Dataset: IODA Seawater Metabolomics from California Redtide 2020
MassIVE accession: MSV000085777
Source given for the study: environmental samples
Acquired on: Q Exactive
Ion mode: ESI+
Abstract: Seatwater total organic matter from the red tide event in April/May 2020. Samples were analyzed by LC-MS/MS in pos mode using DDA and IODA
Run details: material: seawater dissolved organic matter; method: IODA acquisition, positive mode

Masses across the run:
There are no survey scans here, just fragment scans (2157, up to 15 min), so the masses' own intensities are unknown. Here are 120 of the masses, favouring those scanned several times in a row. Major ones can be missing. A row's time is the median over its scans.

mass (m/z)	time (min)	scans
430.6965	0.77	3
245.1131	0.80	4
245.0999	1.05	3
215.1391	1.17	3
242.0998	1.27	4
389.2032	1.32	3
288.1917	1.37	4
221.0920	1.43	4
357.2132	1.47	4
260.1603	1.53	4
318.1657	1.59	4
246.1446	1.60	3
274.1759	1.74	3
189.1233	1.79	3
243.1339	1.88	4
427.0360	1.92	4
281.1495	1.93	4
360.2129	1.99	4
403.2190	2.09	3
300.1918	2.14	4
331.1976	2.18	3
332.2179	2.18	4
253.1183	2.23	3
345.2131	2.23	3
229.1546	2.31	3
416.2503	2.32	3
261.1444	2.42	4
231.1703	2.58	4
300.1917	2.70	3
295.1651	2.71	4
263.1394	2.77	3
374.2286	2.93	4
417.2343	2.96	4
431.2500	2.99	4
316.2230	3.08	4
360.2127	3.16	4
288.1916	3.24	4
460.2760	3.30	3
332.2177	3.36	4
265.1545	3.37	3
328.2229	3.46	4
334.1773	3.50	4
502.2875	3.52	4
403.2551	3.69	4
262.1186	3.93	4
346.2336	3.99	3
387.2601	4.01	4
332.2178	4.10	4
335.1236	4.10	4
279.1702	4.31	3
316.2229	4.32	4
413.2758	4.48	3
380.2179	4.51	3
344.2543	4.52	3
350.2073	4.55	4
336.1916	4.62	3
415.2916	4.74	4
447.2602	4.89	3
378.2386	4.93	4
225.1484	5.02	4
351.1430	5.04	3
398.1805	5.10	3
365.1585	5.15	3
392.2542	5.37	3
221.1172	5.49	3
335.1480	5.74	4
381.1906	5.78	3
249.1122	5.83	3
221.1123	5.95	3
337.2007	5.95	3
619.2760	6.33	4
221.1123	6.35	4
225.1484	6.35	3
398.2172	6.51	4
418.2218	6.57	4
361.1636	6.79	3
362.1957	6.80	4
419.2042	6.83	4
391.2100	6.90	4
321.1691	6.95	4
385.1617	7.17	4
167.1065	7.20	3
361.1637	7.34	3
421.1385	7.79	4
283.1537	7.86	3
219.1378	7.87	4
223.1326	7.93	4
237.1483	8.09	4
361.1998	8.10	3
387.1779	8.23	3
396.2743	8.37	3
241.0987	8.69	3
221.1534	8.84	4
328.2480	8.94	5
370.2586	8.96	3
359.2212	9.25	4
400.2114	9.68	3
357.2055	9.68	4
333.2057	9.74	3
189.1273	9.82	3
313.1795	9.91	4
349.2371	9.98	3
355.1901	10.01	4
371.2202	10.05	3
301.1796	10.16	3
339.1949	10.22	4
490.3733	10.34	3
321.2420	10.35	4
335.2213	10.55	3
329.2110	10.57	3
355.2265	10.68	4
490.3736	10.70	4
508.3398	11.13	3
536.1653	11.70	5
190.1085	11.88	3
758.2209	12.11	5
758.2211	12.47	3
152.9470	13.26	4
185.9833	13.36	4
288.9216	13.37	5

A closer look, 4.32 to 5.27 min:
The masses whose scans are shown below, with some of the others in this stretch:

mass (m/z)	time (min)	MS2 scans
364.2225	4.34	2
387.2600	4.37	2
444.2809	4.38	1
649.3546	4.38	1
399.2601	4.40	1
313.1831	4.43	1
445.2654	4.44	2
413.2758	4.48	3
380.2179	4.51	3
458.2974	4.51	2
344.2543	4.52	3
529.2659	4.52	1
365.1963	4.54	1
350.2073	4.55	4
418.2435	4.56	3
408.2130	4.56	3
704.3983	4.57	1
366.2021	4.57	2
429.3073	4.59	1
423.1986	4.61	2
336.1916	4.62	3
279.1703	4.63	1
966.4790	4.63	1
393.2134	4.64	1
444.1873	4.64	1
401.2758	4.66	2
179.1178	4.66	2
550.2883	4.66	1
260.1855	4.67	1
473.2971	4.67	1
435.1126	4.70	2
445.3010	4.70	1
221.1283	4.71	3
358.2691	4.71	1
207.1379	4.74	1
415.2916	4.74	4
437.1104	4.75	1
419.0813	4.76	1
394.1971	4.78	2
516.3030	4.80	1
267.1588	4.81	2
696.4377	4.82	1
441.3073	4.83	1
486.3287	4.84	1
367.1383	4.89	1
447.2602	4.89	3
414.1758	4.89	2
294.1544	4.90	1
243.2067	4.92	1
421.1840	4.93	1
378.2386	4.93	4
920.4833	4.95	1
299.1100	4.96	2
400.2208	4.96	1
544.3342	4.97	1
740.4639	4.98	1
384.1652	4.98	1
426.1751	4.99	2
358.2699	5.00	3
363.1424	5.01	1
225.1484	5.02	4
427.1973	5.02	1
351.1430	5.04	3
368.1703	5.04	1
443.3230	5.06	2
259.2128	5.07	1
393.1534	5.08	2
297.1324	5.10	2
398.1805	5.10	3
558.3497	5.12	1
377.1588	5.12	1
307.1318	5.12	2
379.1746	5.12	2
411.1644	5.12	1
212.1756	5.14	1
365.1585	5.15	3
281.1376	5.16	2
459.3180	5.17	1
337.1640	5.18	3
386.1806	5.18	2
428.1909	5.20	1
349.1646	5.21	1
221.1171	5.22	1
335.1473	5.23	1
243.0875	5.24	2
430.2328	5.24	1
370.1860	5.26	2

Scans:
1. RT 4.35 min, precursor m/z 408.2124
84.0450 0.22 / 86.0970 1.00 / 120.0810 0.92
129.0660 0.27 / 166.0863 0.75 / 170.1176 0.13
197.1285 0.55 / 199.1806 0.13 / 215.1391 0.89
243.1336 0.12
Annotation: [M+H]+ of C20H29N3O6; a weak lead is Glu-Ile-Phe, CCC(C)C(NC(=O)C(N)CCC(=O)O)C(=O)NC(Cc1ccccc1)C(=O)O or something close to it. Likely class: Polypeptides.
Peak assignments: 243.1336: C11H19N2O4+ (loss of C9H11NO2); 215.1391: C10H19N2O3+ (loss of C10H11NO3); 199.1806: C11H23N2O+; 197.1285: C10H17N2O2+; 170.1176: C9H16NO2+; 166.0863: C9H12NO2+; 129.0660: C5H9N2O2+; 120.0810: C8H10N+; 86.0970: C5H12N+; 84.0450: C4H6NO+

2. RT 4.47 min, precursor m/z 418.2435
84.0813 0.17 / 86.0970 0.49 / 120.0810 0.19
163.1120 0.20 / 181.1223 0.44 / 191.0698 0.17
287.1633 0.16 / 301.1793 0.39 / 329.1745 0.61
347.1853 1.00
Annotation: Tentative composition C20H36NO8+.
Peak assignments: 347.1853: C20H27O5+; 329.1745: C20H25O4+; 301.1793: C19H25O3+; 191.0698: C11H11O3+; 181.1223: C11H17O2+; 163.1120: C11H15O+

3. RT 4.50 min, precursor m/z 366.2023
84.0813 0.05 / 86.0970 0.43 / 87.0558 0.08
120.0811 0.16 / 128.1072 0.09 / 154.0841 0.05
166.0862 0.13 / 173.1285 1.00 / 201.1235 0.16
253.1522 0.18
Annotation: [M+H]+ of C18H27N3O5; a weak lead is Ser-Leu-Phe, CC(C)CC(NC(=O)C(N)CO)C(=O)NC(Cc1ccccc1)C(=O)O or something close to it. Likely class: Polypeptides.
Peak assignments: 201.1235: C9H17N2O3+ (loss of C9H11NO2); 173.1285: C8H17N2O2+ (loss of C10H11NO3); 166.0862: C9H12NO2+; 128.1072: C7H14NO+; 120.0811: C8H10N+; 87.0558: C3H7N2O+; 86.0970: C5H12N+; 84.0813: C5H10N+
Possible structures for C18H27N3O5 [M+H]+ (probability): Ser-Leu-Phe, CC(C)CC(NC(=O)C(N)CO)C(=O)NC(Cc1ccccc1)C(=O)O, p=0.26; Ser-Ile-Phe, CCC(C)C(NC(=O)C(N)CO)C(=O)NC(Cc1ccccc1)C(=O)O, p=0.07; not listed, p=0.67

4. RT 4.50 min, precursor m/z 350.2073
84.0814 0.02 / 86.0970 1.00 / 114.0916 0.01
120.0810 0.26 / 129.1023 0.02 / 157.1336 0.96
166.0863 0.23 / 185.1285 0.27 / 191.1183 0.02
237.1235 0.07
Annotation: Likely Ile-Ala-Phe, CCC(C)C(N)C(=O)NC(C)C(=O)NC(Cc1ccccc1)C(=O)O or a close isomer (C18H27N3O4, [M+H]+). Likely class: Polypeptides.
Peak assignments: 237.1235: C12H17N2O3+ (loss of C6H11NO); 185.1285: C9H17N2O2+ (loss of C9H11NO2); 166.0863: C9H12NO2+ (loss of C9H16N2O2); 157.1336: C8H17N2O+ (loss of C10H11NO3); 120.0810: C8H10N+; 86.0970: C5H12N+

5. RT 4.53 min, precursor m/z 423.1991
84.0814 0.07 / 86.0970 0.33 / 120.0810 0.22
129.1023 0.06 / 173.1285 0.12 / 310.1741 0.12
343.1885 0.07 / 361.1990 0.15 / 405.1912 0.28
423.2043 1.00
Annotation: Low-mass fragments fit 173.1285 C8H17N2O2+, 129.1023 C6H13N2O+, 120.0810 C8H10N+, 86.0970 C5H12N+, 84.0814 C5H10N+. Commonly read as 120.0810 (phenylalanine immonium), 86.0970 (leucine or isoleucine immonium), 84.0814 (lysine or pipecolate immonium), though other structures fit. Formula: undetermined. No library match.

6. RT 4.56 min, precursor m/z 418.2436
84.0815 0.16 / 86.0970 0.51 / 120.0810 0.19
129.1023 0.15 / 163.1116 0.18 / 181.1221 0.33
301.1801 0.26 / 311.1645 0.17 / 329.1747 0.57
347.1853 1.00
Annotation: Tentative composition C20H36NO8+.
Peak assignments: 347.1853: C20H27O5+; 329.1747: C20H25O4+; 301.1801: C19H25O3+; 181.1221: C11H17O2+; 163.1116: C11H15O+

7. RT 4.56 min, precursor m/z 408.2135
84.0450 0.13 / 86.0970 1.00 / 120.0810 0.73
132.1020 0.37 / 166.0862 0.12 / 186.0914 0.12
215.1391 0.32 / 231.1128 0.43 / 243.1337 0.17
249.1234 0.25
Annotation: Likely formula C20H29N3O6 ([M+H]+, ion C20H30N3O6+). Likely class: Polypeptides.
Peak assignments: 249.1234: C13H17N2O3+ (loss of C7H13NO3); 243.1337: C11H19N2O4+ (loss of C9H11NO2); 231.1128: C13H15N2O2+ (loss of C7H15NO4); 215.1391: C10H19N2O3+ (loss of C10H11NO3); 186.0914: C12H12NO+; 166.0862: C9H12NO2+; 132.1020: C6H14NO2+; 120.0810: C8H10N+; 86.0970: C5H12N+; 84.0450: C4H6NO+
Possible structures for C20H29N3O6 [M+H]+ (probability): Glu-Phe-Ile, CCC(C)C(NC(=O)C(Cc1ccccc1)NC(=O)C(N)CCC(=O)O)C(=O)O, p=0.10; Glu-Ile-Phe, CCC(C)C(NC(=O)C(N)CCC(=O)O)C(=O)NC(Cc1ccccc1)C(=O)O, p=0.07; not listed, p=0.83

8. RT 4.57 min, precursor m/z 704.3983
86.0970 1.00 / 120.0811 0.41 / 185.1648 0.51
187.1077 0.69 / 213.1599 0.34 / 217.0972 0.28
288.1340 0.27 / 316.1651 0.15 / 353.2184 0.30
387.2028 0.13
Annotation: Low-mass fragments fit 120.0811 C8H10N+, 86.0970 C5H12N+. Commonly read as 120.0811 (phenylalanine immonium), 86.0970 (leucine or isoleucine immonium), though other structures fit. Formula: undetermined. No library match.

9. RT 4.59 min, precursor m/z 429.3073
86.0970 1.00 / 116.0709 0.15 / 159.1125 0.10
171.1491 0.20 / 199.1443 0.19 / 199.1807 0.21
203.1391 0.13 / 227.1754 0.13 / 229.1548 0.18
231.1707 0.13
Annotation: Likely formula C21H40N4O5 ([M+H]+, ion C21H41N4O5+).
Peak assignments: 231.1707: C11H23N2O3+ (loss of C10H18N2O2); 229.1548: C11H21N2O3+; 227.1754: C12H23N2O2+; 203.1391: C9H19N2O3+; 199.1807: C11H23N2O+; 199.1443: C10H19N2O2+; 171.1491: C9H19N2O+; 159.1125: C7H15N2O2+; 116.0709: C5H10NO2+; 86.0970: C5H12N+

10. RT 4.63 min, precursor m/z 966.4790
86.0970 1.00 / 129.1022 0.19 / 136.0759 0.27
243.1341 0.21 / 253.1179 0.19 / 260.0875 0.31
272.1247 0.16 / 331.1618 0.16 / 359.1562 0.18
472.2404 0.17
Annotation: Tentative composition C43H68N9O16+.
Peak assignments: 272.1247: C11H18N3O5+; 260.0875: C9H14N3O6+; 253.1179: C12H17N2O4+; 243.1341: C11H19N2O4+; 136.0759: C8H10NO+; 129.1022: C6H13N2O+; 86.0970: C5H12N+

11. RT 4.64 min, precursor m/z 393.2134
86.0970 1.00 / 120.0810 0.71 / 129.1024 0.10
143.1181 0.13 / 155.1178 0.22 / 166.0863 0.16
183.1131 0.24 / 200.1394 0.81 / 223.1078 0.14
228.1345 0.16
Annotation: [M+H]+ of C19H28N4O5; a weak lead is Asn-Ile-Phe, CCC(C)C(NC(=O)C(N)CC(N)=O)C(=O)NC(Cc1ccccc1)C(=O)O or something close to it. Likely class: Polypeptides.
Peak assignments: 228.1345: C10H18N3O3+ (loss of C9H11NO2); 223.1078: C11H15N2O3+ (loss of C8H14N2O2); 200.1394: C9H18N3O2+ (loss of C10H11NO3); 183.1131: C9H15N2O2+; 166.0863: C9H12NO2+; 155.1178: C8H15N2O+; 143.1181: C7H15N2O+; 129.1024: C6H13N2O+; 120.0810: C8H10N+; 86.0970: C5H12N+
Possible structures for C19H28N4O5 [M+H]+ (probability): Asn-Ile-Phe, CCC(C)C(NC(=O)C(N)CC(N)=O)C(=O)NC(Cc1ccccc1)C(=O)O, p=0.09; Asn-Leu-Phe, CC(C)CC(NC(=O)C(N)CC(N)=O)C(=O)NC(Cc1ccccc1)C(=O)O, p=0.08; not listed, p=0.83

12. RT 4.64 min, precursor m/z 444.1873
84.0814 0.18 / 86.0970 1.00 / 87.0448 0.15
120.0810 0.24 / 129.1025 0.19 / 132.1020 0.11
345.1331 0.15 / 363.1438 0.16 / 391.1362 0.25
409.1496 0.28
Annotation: Precursor loses C12H20O10 to 120.0810. Low-mass fragments fit 132.1020 C6H14NO2+, 129.1025 C6H13N2O+, 120.0810 C8H10N+, 86.0970 C5H12N+, 84.0814 C5H10N+. Commonly read as 120.0810 (phenylalanine immonium), 86.0970 (leucine or isoleucine immonium), 84.0814 (lysine or pipecolate immonium), though other structures fit. Formula candidates: C21H26N5O6+, score 0.20. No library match.

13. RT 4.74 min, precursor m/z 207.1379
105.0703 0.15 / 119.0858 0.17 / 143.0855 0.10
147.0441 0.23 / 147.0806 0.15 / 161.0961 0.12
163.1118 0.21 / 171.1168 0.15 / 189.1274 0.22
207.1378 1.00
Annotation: The ion is C13H19O2+.
Peak assignments: 207.1378: C13H19O2+ precursor; 189.1274: C13H17O+ (loss of H2O); 171.1168: C13H15+ (loss of 2 H2O); 163.1118: C11H15O+ (loss of C2H4O); 161.0961: C11H13O+ (loss of C2H6O); 147.0806: C10H11O+ (loss of C3H8O); 143.0855: C11H11+; 119.0858: C9H11+ (loss of C4H8O2); 105.0703: C8H9+ (loss of C5H10O2)

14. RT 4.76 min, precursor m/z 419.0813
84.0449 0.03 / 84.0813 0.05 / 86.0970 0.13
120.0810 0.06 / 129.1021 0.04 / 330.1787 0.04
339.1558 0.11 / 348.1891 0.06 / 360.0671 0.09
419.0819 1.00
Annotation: Low-mass fragments fit 129.1021 C6H13N2O+, 120.0810 C8H10N+, 86.0970 C5H12N+, 84.0813 C5H10N+, 84.0449 C4H6NO+. Commonly read as 120.0810 (phenylalanine immonium), 86.0970 (leucine or isoleucine immonium), 84.0813 (lysine or pipecolate immonium), though other structures fit. Formula: undetermined. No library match.

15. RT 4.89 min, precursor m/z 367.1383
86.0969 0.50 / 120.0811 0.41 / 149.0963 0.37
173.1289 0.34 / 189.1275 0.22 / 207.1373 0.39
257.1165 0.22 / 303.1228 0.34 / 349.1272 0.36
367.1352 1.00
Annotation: Precursor loses CH2O2 + H2O to 303.1228. Low-mass fragments fit 173.1289 C8H17N2O2+, 149.0963 C10H13O+, 120.0811 C8H10N+, 86.0969 C5H12N+. Commonly read as 120.0811 (phenylalanine immonium), 86.0969 (leucine or isoleucine immonium), though other structures fit. Formula: undetermined. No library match.

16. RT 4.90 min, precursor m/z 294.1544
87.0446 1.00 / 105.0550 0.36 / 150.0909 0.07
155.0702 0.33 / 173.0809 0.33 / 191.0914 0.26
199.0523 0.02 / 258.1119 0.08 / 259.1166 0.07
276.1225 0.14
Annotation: [M+NH4]+ of C12H20O7; best candidate, uncertain: 3R-[3R-(3R-Hydroxybutyryloxy)-butyryloxy)buteric acid, CC(O)CC(=O)OC(C)CC(=O)OC(C)CC(=O)O. Likely class: Carboxylic acids and derivatives.
Peak assignments: 191.0914: C8H15O5+ (loss of C4H9NO2); 173.0809: C8H13O4+ (loss of C4H11NO3); 155.0702: C8H11O3+; 150.0909: C9H12NO+; 105.0550: C4H9O3+ (loss of C8H15NO4); 87.0446: C4H7O2+
Possible structures for C12H20O7 [M+NH4]+ (probability): 3R-[3R-(3R-Hydroxybutyryloxy)-butyryloxy)buteric acid, CC(O)CC(=O)OC(C)CC(=O)OC(C)CC(=O)O, p=0.69; not listed, p=0.31

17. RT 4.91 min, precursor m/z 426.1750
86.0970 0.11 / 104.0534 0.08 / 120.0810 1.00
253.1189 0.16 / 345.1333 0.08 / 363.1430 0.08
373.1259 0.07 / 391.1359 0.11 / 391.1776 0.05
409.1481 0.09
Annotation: Tentative composition C20H28NO9+.
Peak assignments: 363.1430: C19H23O7+ (loss of CH5NO2); 345.1333: C19H21O6+

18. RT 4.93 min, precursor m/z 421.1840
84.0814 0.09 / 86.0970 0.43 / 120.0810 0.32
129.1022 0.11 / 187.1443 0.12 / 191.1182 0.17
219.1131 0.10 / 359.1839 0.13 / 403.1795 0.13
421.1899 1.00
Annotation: Low-mass fragments fit 129.1022 C6H13N2O+, 120.0810 C8H10N+, 86.0970 C5H12N+, 84.0814 C5H10N+. Commonly read as 120.0810 (phenylalanine immonium), 86.0970 (leucine or isoleucine immonium), 84.0814 (lysine or pipecolate immonium), though other structures fit. Formula: undetermined. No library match.

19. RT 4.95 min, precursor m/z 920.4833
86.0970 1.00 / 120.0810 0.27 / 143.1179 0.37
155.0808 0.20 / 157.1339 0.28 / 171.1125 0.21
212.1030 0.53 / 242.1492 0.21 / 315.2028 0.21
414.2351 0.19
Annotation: Low-mass fragments fit 157.1339 C8H17N2O+, 143.1179 C7H15N2O+, 120.0810 C8H10N+, 86.0970 C5H12N+. Commonly read as 120.0810 (phenylalanine immonium), 86.0970 (leucine or isoleucine immonium), though other structures fit. Formula: undetermined. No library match.

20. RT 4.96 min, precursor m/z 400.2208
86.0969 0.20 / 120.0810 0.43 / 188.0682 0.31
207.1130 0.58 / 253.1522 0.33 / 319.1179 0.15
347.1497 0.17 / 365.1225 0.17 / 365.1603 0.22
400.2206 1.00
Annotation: [M+Na]+ of C20H31N3O4; a weak lead is Val-Ile-Phe, CCC(C)C(NC(=O)C(N)C(C)C)C(=O)NC(Cc1ccccc1)C(=O)O or something close to it. Likely class: Polypeptides. Another ion of the same compound would help confirm this.
Peak assignments: 400.2206: C20H31N3NaO4+ precursor; 253.1522: C11H22N2NaO3+ (loss of C9H9NO); 207.1130: C11H15N2O2+ (loss of C9H16NNaO2); 188.0682: C9H11NNaO2+; 120.0810: C8H10N+; 86.0969: C5H12N+

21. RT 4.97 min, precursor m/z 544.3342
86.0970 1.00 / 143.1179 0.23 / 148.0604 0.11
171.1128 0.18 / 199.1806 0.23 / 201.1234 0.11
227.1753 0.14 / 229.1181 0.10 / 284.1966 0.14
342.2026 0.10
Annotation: Likely formula C25H45N5O8 ([M+H]+, ion C25H46N5O8+).
Peak assignments: 342.2026: C16H28N3O5+; 284.1966: C14H26N3O3+; 229.1181: C10H17N2O4+; 227.1753: C12H23N2O2+; 201.1234: C9H17N2O3+; 199.1806: C11H23N2O+; 171.1128: C8H15N2O2+; 148.0604: C5H10NO4+; 143.1179: C7H15N2O+; 86.0970: C5H12N+

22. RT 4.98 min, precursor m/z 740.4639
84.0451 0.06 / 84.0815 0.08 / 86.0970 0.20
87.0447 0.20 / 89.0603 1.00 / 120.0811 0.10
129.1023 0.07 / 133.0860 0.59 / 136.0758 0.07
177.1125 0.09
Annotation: Tentative composition C32H70NO17+. Likely class: Organooxygen compounds.
Peak assignments: 177.1125: C8H17O4+; 133.0860: C6H13O3+; 89.0603: C4H9O2+; 87.0447: C4H7O2+

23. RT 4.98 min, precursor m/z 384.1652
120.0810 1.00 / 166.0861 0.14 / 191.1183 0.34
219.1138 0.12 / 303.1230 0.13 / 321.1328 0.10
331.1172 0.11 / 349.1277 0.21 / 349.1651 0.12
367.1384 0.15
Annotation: Precursor loses NH3 to 367.1384, H2O + NH3 to 349.1277. Low-mass fragments fit 120.0810 C8H10N+. Commonly read as 120.0810 (phenylalanine immonium), though other structures fit. Formula: undetermined. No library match.

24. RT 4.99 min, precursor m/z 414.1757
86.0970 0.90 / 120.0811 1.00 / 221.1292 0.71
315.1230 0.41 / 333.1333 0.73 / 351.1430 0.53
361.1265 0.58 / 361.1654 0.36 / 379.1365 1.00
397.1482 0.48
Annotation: The ion is C19H28NO9+.
Peak assignments: 351.1430: C18H23O7+ (loss of CH5NO2); 333.1333: C18H21O6+; 315.1230: C18H19O5+

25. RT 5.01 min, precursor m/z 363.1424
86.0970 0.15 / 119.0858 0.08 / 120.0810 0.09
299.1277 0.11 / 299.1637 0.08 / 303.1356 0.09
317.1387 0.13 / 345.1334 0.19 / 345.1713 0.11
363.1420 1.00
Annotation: Precursor loses H2O to 345.1334, CH2O2 to 317.1387, CH2O2 + H2O to 299.1277. Low-mass fragments fit 120.0810 C8H10N+, 119.0858 C9H11+, 86.0970 C5H12N+. Commonly read as 120.0810 (phenylalanine immonium), 86.0970 (leucine or isoleucine immonium), though other structures fit. Formula: undetermined. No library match.

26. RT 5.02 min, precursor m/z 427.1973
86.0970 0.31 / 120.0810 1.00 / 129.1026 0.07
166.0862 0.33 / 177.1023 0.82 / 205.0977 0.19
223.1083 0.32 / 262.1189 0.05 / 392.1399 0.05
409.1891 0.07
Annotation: Likely formula C22H26N4O5 ([M+H]+, ion C22H27N4O5+). Likely class: Carboxylic acids and derivatives.
Peak assignments: 262.1189: C13H16N3O3+ (loss of C9H11NO2); 223.1083: C11H15N2O3+; 205.0977: C11H13N2O2+; 177.1023: C10H13N2O+; 166.0862: C9H12NO2+; 129.1026: C6H13N2O+; 120.0810: C8H10N+; 86.0970: C5H12N+
Possible structures for C22H26N4O5 [M+H]+ (probability): PheGlyGlyPhe, NC(Cc1ccccc1)C(=O)NCC(=O)NCC(=O)NC(Cc1ccccc1)C(=O)O, p=0.12; NCC(=O)NC(Cc1ccccc1)C(=O)NCC(=O)NC(Cc1ccccc1)C(=O)O (in silico), p=0.09; NC(Cc1ccccc1)C(=O)NCC(=O)NC(Cc1ccccc1)C(=O)NCC(=O)O, p=0.03; NCC(=O)NC(Cc1ccccc1)C(=O)OC(=O)C(Cc1ccccc1)NC(=O)CN (in silico), p=0.03; not listed, p=0.73

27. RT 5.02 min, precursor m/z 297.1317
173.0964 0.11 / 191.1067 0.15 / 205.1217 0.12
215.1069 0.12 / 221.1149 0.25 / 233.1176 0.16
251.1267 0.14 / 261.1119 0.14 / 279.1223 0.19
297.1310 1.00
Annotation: Precursor loses H2O to 279.1223, 2 H2O to 261.1119, CH2O2 to 251.1267. Formula: undetermined. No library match.

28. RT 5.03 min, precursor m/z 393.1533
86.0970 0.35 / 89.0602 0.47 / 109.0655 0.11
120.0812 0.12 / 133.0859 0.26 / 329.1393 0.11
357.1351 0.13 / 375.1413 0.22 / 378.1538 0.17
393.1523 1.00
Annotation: Low-mass fragments fit 133.0859 C6H13O3+, 120.0812 C8H10N+, 89.0602 C4H9O2+, 86.0970 C5H12N+. Commonly read as 133.0859 (polyethylene glycol unit), 120.0812 (phenylalanine immonium), 89.0602 (polyethylene glycol unit), though other structures fit. Formula: undetermined. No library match.

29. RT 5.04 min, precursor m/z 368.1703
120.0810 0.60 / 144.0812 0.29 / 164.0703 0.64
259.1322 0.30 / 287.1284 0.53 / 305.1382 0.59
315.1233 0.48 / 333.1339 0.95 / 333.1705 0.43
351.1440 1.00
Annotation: Precursor loses NH3 to 351.1440, H2O + NH3 to 333.1339. Formula candidates: C18H26NO7+, score 0.78. Assuming C18H26NO7+: fragment formulas: 351.1440 C18H23O7+, 333.1339 C18H21O6+, 315.1233 C18H19O5+, 305.1382 C17H21O5+, 287.1284 C17H19O4+, 259.1322 C16H19O3+, 164.0703 C9H10NO2+. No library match.

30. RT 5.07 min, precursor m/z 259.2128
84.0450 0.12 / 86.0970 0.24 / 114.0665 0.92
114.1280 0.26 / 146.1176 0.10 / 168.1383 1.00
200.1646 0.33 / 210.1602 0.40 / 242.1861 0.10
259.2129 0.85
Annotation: Likely formula C12H26N4O2 ([M+H]+, ion C12H27N4O2+). Likely class: Carboxylic acids and derivatives.
Peak assignments: 259.2129: C12H27N4O2+ precursor; 242.1861: C12H24N3O2+ (loss of NH3); 210.1602: C11H20N3O+; 200.1646: C11H22NO2+ (loss of CH5N3); 168.1383: C10H18NO+ (loss of C2H9N3O); 146.1176: C7H16NO2+ (loss of C5H11N3); 114.1280: C7H16N+ (loss of C5H11N3O2); 114.0665: C4H8N3O+ (loss of C8H19NO); 86.0970: C5H12N+ (loss of C7H15N3O2); 84.0450: C4H6NO+ (loss of C8H21N3O)

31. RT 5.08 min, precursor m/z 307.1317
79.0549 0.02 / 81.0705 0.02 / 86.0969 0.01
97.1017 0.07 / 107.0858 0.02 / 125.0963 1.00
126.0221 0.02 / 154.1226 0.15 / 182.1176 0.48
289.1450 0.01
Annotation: Likely formula C12H22N2O5S ([M+H]+, ion C12H23N2O5S+). Likely class: Carboxylic acids and derivatives. This scan alone may not settle the call.
Peak assignments: 182.1176: C10H16NO2+ (loss of C2H7NO3S); 154.1226: C9H16NO+ (loss of C3H7NO4S); 125.0963: C8H13O+ (loss of C4H10N2O4S); 97.1017: C7H13+
Possible structures for C12H22N2O5S [M+H]+ (probability): CCCCCC=CC(=O)NCC(=O)NCCS(=O)(=O)O (in silico), p=0.15; not listed, p=0.85

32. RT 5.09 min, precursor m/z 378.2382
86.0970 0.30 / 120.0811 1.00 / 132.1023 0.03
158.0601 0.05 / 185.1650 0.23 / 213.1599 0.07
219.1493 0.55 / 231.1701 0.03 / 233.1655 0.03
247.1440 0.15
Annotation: Appears at about the same time as scan 20, and together they fit one molecule, C20H31N3O4, as [M+Na]+ there and [M+H]+ here. Without that clue: [M+H]+ of C20H31N3O4; a weak lead is Val-Leu-Phe, CC(C)CC(NC(=O)C(N)C(C)C)C(=O)NC(Cc1ccccc1)C(=O)O or something close to it. Likely class: Polypeptides.
Peak assignments: 247.1440: C14H19N2O2+ (loss of C6H13NO2); 219.1493: C13H19N2O+ (loss of C7H13NO3); 213.1599: C11H21N2O2+ (loss of C9H11NO2); 185.1650: C10H21N2O+ (loss of C10H11NO3); 158.0601: C10H8NO+; 120.0811: C8H10N+; 86.0970: C5H12N+

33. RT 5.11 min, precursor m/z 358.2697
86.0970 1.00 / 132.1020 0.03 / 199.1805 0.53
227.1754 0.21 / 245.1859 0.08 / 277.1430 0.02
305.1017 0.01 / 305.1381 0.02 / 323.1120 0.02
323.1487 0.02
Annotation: Likely formula C18H35N3O4 ([M+H]+, ion C18H36N3O4+).
Peak assignments: 245.1859: C12H25N2O3+ (loss of C6H11NO); 227.1754: C12H23N2O2+ (loss of C6H13NO2); 199.1805: C11H23N2O+ (loss of C7H13NO3); 86.0970: C5H12N+
Possible structures for C18H35N3O4 [M+H]+ (probability): Leu-leu-leu, CC(C)CC(N)C(=O)NC(CC(C)C)C(=O)NC(CC(C)C)C(=O)O, p=0.15; Ile-Ile-Ile, CCC(C)C(N)C(=O)NC(C(=O)NC(C(=O)O)C(C)CC)C(C)CC, p=0.04; not listed, p=0.81

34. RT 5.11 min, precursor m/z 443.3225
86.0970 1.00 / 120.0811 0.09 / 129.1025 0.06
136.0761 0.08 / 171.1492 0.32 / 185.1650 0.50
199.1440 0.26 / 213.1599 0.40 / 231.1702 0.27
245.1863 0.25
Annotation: Likely formula C22H42N4O5 ([M+H]+, ion C22H43N4O5+).
Peak assignments: 245.1863: C12H25N2O3+ (loss of C10H18N2O2); 231.1702: C11H23N2O3+; 213.1599: C11H21N2O2+; 199.1440: C10H19N2O2+; 185.1650: C10H21N2O+; 171.1492: C9H19N2O+; 136.0761: C8H10NO+; 129.1025: C6H13N2O+; 120.0811: C8H10N+; 86.0970: C5H12N+

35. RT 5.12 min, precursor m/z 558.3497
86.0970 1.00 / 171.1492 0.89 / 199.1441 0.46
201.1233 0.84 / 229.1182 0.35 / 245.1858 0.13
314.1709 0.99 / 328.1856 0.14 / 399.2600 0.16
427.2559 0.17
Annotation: Likely formula C26H47N5O8 ([M+H]+, ion C26H48N5O8+).
Peak assignments: 427.2559: C20H35N4O6+ (loss of C6H13NO2); 399.2600: C19H35N4O5+ (loss of C7H13NO3); 314.1709: C14H24N3O5+; 245.1858: C12H25N2O3+; 229.1182: C10H17N2O4+; 201.1233: C9H17N2O3+; 199.1441: C10H19N2O2+; 171.1492: C9H19N2O+; 86.0970: C5H12N+

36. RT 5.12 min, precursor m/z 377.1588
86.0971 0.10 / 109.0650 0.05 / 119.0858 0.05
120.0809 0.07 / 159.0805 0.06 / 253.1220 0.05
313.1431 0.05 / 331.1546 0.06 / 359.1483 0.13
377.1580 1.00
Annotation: Precursor loses H2O to 359.1483, CH2O2 to 331.1546, CH2O2 + H2O to 313.1431. Low-mass fragments fit 120.0809 C8H10N+, 119.0858 C9H11+, 109.0650 C7H9O+. Commonly read as 120.0809 (phenylalanine immonium), though other structures fit. Formula: undetermined. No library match.

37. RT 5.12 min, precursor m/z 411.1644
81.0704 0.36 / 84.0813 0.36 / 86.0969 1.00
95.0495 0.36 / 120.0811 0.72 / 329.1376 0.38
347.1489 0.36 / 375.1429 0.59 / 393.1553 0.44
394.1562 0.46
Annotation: Precursor loses H2O to 393.1553, 2 H2O to 375.1429, CH2O2 + H2O to 347.1489. Low-mass fragments fit 120.0811 C8H10N+, 95.0495 C6H7O+, 86.0969 C5H12N+, 84.0813 C5H10N+, 81.0704 C6H9+. Commonly read as 120.0811 (phenylalanine immonium), 86.0969 (leucine or isoleucine immonium), 84.0813 (lysine or pipecolate immonium), though other structures fit. Formula: undetermined. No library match.

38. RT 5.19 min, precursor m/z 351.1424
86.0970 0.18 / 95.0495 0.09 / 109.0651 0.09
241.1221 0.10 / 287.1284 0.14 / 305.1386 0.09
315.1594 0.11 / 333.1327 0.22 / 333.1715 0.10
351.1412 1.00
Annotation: Precursor loses H2O to 333.1327, CH2O2 to 305.1386. Low-mass fragments fit 109.0651 C7H9O+, 95.0495 C6H7O+, 86.0970 C5H12N+. Commonly read as 86.0970 (leucine or isoleucine immonium), though other structures fit. Formula: undetermined. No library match.

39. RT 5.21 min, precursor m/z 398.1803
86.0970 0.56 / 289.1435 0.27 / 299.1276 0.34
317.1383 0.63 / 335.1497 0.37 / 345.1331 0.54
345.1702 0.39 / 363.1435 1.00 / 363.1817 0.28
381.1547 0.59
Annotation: The ion is C19H28NO8+.
Peak assignments: 381.1547: C19H25O8+ (loss of NH3); 363.1435: C19H23O7+ (loss of H2O + NH3); 345.1331: C19H21O6+ (loss of 2 H2O + NH3); 335.1497: C18H23O6+ (loss of CH5NO2); 317.1383: C18H21O5+; 299.1276: C18H19O4+; 289.1435: C17H21O4+ (loss of C2H7NO4)

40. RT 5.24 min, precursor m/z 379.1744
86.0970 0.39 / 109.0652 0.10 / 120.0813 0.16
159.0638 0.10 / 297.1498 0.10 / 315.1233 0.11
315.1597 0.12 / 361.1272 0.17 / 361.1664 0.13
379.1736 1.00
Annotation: Precursor loses CH2O2 + H2O to 315.1597. Low-mass fragments fit 120.0813 C8H10N+, 109.0652 C7H9O+, 86.0970 C5H12N+. Commonly read as 120.0813 (phenylalanine immonium), 86.0970 (leucine or isoleucine immonium), though other structures fit. Formula: undetermined. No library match.

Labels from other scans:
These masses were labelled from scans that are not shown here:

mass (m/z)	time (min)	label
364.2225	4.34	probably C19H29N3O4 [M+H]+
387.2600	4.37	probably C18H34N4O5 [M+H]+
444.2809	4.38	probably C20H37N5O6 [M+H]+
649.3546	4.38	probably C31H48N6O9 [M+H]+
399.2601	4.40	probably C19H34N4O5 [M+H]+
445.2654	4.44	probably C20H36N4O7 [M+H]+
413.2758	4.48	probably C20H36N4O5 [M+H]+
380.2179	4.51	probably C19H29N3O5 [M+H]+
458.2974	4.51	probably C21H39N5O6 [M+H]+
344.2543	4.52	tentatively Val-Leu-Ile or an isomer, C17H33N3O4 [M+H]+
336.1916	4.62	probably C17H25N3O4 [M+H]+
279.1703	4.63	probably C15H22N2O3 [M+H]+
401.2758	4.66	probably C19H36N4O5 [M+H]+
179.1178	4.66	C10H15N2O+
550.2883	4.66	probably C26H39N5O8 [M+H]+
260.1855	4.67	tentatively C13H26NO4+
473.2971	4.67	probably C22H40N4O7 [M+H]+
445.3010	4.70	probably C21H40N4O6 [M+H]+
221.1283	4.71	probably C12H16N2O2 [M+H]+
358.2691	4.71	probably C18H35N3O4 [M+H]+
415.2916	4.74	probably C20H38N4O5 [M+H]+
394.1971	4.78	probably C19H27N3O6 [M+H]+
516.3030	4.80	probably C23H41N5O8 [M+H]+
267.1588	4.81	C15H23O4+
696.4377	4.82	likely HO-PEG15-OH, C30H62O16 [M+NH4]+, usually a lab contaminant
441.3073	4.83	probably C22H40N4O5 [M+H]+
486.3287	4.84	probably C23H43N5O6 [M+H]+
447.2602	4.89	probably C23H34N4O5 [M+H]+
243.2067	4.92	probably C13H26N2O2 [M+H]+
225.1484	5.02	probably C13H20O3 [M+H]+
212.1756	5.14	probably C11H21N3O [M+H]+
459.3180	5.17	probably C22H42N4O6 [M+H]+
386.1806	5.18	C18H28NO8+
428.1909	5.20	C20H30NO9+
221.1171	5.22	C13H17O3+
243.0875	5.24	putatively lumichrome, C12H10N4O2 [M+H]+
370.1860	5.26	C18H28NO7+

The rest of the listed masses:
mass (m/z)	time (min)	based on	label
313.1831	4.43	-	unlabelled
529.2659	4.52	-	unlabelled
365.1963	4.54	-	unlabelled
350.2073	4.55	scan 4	likely Ile-Ala-Phe or an isomer, C18H27N3O4 [M+H]+
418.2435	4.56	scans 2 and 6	tentatively C20H36NO8+
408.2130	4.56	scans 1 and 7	tentatively Glu-Ile-Phe or an isomer, C20H29N3O6 [M+H]+
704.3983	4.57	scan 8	unlabelled
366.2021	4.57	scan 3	tentatively Ser-Leu-Phe or an isomer, C18H27N3O5 [M+H]+
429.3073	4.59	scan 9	probably C21H40N4O5 [M+H]+
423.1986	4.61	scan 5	unlabelled
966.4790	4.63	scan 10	tentatively C43H68N9O16+
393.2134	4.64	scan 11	tentatively Asn-Ile-Phe or an isomer, C19H28N4O5 [M+H]+
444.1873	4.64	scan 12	unlabelled
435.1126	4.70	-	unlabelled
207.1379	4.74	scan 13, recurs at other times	C13H19O2+ (perhaps background, or a peak's tail)
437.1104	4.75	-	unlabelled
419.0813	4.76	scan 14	unlabelled
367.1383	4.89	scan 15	unlabelled
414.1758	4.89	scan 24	C19H28NO9+
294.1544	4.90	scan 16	tentatively 3R-[3R-(3R-Hydroxybutyryloxy)-butyryloxy)buteric acid, C12H20O7 [M+NH4]+
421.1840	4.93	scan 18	unlabelled
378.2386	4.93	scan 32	tentatively Val-Leu-Phe or an isomer, C20H31N3O4 [M+H]+
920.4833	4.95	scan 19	unlabelled
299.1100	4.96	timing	probably [M+Na]+ of the molecule that gives 294.1544 (C12H20O7)
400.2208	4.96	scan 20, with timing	tentatively Val-Ile-Phe or an isomer, C20H31N3O4 [M+Na]+, though it may just be [M+Na]+ of the molecule that gives 378.2386 (tentatively Val-Leu-Phe or an isomer)
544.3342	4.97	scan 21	probably C25H45N5O8 [M+H]+
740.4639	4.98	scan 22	tentatively C32H70NO17+
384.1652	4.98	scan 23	unlabelled
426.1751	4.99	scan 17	tentatively C20H28NO9+
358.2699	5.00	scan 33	probably C18H35N3O4 [M+H]+
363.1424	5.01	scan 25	unlabelled
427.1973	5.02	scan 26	probably C22H26N4O5 [M+H]+
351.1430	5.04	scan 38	unlabelled
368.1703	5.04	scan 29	unlabelled
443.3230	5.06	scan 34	probably C22H42N4O5 [M+H]+
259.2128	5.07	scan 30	probably C12H26N4O2 [M+H]+
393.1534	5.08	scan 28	unlabelled
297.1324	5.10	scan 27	unlabelled
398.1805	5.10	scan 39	C19H28NO8+
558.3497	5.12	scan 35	probably C26H47N5O8 [M+H]+
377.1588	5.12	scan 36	unlabelled
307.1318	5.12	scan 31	probably C12H22N2O5S [M+H]+
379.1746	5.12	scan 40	unlabelled
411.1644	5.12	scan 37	unlabelled
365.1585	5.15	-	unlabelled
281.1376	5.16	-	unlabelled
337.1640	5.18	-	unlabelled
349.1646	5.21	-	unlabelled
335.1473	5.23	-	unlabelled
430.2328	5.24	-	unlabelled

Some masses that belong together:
- At 4.90 min, 2 masses probably come from one molecule, tentatively 3R-[3R-(3R-Hydroxybutyryloxy)-butyryloxy)buteric acid (C12H20O7): 294.1544 [M+NH4]+ and 299.1100 [M+Na]+.